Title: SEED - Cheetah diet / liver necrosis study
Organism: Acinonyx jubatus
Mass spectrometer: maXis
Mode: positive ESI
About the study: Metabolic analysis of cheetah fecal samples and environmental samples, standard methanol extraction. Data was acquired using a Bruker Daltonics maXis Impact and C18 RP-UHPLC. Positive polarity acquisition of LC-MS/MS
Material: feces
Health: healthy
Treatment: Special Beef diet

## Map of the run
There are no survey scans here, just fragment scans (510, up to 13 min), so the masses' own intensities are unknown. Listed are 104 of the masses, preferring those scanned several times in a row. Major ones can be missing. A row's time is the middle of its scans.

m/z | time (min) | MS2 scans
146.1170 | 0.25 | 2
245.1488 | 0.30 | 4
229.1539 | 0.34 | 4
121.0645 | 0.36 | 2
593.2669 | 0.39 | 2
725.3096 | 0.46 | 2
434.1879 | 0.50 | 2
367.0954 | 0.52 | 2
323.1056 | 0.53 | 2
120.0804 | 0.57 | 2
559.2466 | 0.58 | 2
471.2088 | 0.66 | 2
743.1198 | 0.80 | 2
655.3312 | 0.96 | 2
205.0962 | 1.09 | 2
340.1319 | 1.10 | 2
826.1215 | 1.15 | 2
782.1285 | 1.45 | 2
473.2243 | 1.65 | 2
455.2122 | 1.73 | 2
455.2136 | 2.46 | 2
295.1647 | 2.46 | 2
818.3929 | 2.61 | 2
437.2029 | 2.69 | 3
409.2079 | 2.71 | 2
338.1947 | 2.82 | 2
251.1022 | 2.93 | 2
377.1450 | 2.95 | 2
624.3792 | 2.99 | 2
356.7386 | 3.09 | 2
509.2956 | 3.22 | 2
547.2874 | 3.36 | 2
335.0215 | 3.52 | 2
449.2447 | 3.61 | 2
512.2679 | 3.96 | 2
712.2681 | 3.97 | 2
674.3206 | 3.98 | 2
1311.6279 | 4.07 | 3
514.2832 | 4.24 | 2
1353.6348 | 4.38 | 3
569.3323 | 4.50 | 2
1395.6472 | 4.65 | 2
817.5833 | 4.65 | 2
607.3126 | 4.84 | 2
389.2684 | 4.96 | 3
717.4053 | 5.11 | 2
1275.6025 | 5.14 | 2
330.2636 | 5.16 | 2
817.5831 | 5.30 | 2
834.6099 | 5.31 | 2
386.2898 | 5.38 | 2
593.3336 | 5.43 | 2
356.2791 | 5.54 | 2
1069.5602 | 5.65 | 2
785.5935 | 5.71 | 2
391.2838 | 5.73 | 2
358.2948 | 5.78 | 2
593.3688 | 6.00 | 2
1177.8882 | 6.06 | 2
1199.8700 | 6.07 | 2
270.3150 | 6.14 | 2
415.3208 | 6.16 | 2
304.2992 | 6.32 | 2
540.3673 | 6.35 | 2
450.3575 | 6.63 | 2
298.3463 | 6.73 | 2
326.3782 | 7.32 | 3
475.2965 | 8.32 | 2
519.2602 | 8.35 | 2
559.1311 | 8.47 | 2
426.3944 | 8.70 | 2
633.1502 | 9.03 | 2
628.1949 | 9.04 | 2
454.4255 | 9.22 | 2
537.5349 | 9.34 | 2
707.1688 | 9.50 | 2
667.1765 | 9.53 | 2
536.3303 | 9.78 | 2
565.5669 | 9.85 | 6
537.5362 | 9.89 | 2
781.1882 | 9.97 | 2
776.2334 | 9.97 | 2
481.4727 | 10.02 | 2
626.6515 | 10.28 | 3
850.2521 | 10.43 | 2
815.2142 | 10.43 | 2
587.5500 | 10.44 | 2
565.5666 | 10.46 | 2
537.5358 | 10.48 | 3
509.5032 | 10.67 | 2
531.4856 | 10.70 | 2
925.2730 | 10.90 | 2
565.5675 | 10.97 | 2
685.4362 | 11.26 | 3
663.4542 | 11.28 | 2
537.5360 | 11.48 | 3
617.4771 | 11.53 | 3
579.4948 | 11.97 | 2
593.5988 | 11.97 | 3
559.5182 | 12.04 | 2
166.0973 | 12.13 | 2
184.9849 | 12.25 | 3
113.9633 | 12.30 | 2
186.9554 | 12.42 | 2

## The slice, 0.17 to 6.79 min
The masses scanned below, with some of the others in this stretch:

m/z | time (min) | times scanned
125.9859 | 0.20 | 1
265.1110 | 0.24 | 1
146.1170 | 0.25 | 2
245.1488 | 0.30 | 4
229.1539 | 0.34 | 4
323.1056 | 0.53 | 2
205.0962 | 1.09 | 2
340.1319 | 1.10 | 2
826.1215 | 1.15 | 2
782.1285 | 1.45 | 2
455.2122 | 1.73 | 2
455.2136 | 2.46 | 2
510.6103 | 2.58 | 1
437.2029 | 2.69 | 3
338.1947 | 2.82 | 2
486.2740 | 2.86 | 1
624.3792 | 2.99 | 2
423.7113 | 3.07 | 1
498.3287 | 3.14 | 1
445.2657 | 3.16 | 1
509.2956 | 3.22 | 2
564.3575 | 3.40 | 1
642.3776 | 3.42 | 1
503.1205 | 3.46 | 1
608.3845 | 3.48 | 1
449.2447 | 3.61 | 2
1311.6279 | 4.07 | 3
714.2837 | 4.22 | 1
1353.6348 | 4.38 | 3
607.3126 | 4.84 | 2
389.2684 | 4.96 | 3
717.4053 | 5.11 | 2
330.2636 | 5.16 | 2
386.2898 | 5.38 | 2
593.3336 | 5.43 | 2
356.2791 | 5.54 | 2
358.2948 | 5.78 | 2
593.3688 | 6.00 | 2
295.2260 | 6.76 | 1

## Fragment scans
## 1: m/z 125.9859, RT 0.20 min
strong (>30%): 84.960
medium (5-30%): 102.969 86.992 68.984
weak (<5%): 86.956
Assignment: Likely inorganic or metal-containing ion. Confidence 0.65.

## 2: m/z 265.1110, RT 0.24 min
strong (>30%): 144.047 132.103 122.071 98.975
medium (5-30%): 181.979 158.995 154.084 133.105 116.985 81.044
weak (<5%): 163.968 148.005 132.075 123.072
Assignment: Ion formula C12H17N4OS+; adduct and structure open. A better scan would help confirm this. Confidence 0.97.
Peak formulas, by exact mass: 81.044 C4H5N2+ loss of C8H12N2OS; 122.071 C6H8N3+ loss of C6H9NOS; 144.047 C6H10NOS+ loss of C6H7N3

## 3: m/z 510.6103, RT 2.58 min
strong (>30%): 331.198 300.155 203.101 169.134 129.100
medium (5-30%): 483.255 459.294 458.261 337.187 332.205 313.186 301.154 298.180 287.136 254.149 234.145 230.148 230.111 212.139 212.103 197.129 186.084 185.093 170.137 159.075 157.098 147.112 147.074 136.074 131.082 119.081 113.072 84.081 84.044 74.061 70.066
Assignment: Small ions: 159.075 C6H11N2O3+, 147.112 C6H15N2O2+, 119.081 C4H11N2O2+, 84.081 C5H10N+, 84.044 C4H6NO+.

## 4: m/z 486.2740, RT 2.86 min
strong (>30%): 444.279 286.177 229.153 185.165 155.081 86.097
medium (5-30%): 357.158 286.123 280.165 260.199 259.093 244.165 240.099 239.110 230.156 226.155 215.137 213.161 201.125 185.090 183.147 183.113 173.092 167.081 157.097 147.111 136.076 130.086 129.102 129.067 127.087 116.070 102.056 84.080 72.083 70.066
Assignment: Small ions: 173.092 C7H13N2O3+, 157.097 C7H13N2O2+, 130.086 C6H12NO2+, 129.102 C6H13N2O+, 127.087 C6H11N2O+, 116.070 C5H10NO2+, 86.097 C5H12N+, 84.080 C5H10N+, 70.066 C4H8N+.

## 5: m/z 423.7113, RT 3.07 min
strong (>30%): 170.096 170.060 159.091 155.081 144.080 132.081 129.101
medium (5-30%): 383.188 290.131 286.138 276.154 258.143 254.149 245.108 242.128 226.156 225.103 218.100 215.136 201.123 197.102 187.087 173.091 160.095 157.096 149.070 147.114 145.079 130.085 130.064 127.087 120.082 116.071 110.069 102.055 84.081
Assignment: Small ions: 173.091 C7H13N2O3+, 170.096 C12H12N+, 159.091 C10H11N2+, 155.081 C7H11N2O2+, 144.080 C10H10N+, 132.081 C9H10N+, 130.064 C9H8N+, 127.087 C6H11N2O+, 116.071 C5H10NO2+, 102.055 C4H8NO2+, 84.081 C5H10N+.

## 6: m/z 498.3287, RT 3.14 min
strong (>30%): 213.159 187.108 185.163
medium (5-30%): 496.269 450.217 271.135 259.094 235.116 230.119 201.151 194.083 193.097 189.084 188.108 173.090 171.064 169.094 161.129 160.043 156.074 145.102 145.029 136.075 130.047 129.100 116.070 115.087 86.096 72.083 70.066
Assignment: Ion C24H44N5O6+, likely [M+H]+ of C24H43N5O6; structure open. Confidence 0.89.
Peak formulas, by exact mass: 70.066 C4H8N+; 86.096 C5H12N+; 116.070 C5H10NO2+; 136.075 C8H10NO+; 171.064 C8H11O4+; 187.108 C8H15N2O3+; 193.097 C10H13N2O2+; 213.159 C11H21N2O2+; 235.116 C10H19O6+

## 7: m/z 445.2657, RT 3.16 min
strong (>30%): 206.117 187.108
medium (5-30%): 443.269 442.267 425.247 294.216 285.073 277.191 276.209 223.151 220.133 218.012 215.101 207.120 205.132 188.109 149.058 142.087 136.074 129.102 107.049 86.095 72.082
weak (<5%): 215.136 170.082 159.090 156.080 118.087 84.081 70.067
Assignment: Ion C20H37N4O7+, likely [M+H]+ of C20H36N4O7; structure open. A better scan would help confirm this. Confidence 0.91.
Peak formulas, by exact mass: 84.081 C5H10N+; 86.095 C5H12N+; 107.049 C7H7O+; 129.102 C6H13N2O+; 156.080 C11H10N+; 187.108 C8H15N2O3+; 205.132 C12H17N2O+; 206.117 C12H16NO2+; 215.101 C9H15N2O4+; 220.133 C13H18NO2+; 277.191 C16H25N2O2+ loss of C4H12N2O5; 294.216 C16H28N3O2+ loss of C4H9NO5
Possible structures for C20H36N4O7 [M+H]+ (probability): CC(C)CC(NC(=O)C(NC(=O)C(N)CC(=O)O)C(C)C)C(=O)NC(C(=O)O)C(C)C (in silico): 15%; CCC(C)C(NC(=O)C(NC(=O)C(N)CC(=O)O)C(C)C)C(=O)NC(C(=O)O)C(C)C (in silico): 4%; none of these: 81%

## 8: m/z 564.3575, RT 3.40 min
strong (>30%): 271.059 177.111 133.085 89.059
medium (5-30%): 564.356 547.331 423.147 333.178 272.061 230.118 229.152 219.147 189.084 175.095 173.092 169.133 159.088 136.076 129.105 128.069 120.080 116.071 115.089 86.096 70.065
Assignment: Ion formula C24H54NO13+; adduct and structure open. Confidence 0.98.
Peak formulas, by exact mass: 89.059 C4H9O2+; 133.085 C6H13O3+; 175.095 C8H15O4+; 547.331 C24H51O13+ loss of NH3; 564.356 precursor

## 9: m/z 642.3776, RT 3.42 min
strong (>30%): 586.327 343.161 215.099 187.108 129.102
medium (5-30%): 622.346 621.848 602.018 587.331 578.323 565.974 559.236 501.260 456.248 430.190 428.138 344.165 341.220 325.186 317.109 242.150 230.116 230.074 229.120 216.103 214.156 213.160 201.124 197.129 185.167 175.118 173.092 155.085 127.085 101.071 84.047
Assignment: Ion C29H52N7O9+, likely [M+H]+ of C29H51N7O9; structure open. A better scan would help confirm this. Confidence 0.82.
Peak formulas, by exact mass: 101.071 C4H9N2O+; 129.102 C6H13N2O+; 155.085 C12H11+; 173.092 C7H13N2O3+; 187.108 C8H15N2O3+; 197.129 C10H17N2O2+; 201.124 C9H17N2O3+; 229.120 C13H15N3O+•; 230.116 C14H16NO2+; 242.150 C11H20N3O3+; 343.161 C14H23N4O6+; 430.190 C17H28N5O8+

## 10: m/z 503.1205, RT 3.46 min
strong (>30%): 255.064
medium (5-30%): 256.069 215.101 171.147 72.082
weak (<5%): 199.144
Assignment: [M+H]+ of C24H22O12; probably Malonyldaidzin, O=C(O)CC(=O)OCC1OC(Oc2ccc3c(=O)c(-c4ccc(O)cc4)coc3c2)C(O)C(O)C1O or a near isomer. A better scan would help confirm this. Confidence 0.75.
Peak formulas, by exact mass: 255.064 C15H11O4+
Possible structures for C24H22O12 [M+H]+ (probability): Malonyldaidzin, O=C(O)CC(=O)OCC1OC(Oc2ccc3c(=O)c(-c4ccc(O)cc4)coc3c2)C(O)C(O)C1O: 23%; none of these: 77%

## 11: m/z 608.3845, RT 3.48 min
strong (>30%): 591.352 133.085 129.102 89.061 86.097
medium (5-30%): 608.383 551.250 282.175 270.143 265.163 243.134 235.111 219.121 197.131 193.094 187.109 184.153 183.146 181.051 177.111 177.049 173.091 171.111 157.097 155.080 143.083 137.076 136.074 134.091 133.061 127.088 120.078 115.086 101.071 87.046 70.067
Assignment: Ion formula probably C26H58NO14+. A better scan would help confirm this.

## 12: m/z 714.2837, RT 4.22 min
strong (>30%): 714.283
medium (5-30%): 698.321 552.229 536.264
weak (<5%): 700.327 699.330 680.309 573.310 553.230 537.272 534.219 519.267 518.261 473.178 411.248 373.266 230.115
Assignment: Mass differences fit C6H10O5 to 552.229, C6H12O6 to 534.219.

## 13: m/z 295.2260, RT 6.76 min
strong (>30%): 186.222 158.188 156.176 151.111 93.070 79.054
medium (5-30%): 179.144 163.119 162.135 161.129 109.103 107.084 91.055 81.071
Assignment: Ion formula C18H31O3+; adduct and structure open. Some main peaks are unassigned, so the spectrum may be mixed.

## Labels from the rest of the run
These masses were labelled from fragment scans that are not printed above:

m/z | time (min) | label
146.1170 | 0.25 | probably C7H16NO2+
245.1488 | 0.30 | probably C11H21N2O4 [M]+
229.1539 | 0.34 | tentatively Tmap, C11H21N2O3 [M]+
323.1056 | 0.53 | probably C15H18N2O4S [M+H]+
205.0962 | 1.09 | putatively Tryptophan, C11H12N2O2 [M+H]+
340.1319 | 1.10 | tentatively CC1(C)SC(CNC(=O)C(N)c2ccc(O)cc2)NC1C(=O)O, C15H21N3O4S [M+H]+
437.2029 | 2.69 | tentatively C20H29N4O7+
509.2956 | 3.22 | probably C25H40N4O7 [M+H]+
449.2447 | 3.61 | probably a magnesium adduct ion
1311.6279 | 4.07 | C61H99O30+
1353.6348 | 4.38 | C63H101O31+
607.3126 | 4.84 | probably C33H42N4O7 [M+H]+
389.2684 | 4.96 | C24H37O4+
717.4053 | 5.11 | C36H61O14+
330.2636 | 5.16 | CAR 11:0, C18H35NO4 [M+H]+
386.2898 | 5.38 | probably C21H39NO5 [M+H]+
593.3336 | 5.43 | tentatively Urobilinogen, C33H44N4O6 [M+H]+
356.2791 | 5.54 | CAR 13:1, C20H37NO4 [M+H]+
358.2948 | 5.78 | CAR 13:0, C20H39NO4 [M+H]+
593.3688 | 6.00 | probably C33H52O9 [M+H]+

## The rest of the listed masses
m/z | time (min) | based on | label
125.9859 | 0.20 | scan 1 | probably an inorganic or metal-containing ion
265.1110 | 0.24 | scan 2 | probably C12H17N4OS+
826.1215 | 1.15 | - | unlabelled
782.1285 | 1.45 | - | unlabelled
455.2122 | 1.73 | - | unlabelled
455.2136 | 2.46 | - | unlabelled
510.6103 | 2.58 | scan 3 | unlabelled
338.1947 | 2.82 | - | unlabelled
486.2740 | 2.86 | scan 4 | unlabelled
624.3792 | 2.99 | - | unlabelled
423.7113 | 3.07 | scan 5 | unlabelled
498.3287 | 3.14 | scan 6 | probably C24H43N5O6 [M+H]+
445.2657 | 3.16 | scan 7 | probably C20H36N4O7 [M+H]+
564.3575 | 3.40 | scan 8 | C24H54NO13+
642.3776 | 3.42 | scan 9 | probably C29H51N7O9 [M+H]+
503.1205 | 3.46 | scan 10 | likely Malonyldaidzin or an isomer, C24H22O12 [M+H]+
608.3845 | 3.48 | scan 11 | tentatively C26H58NO14+
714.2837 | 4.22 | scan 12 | unlabelled
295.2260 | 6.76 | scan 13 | probably C18H31O3+ (the spectrum may be mixed)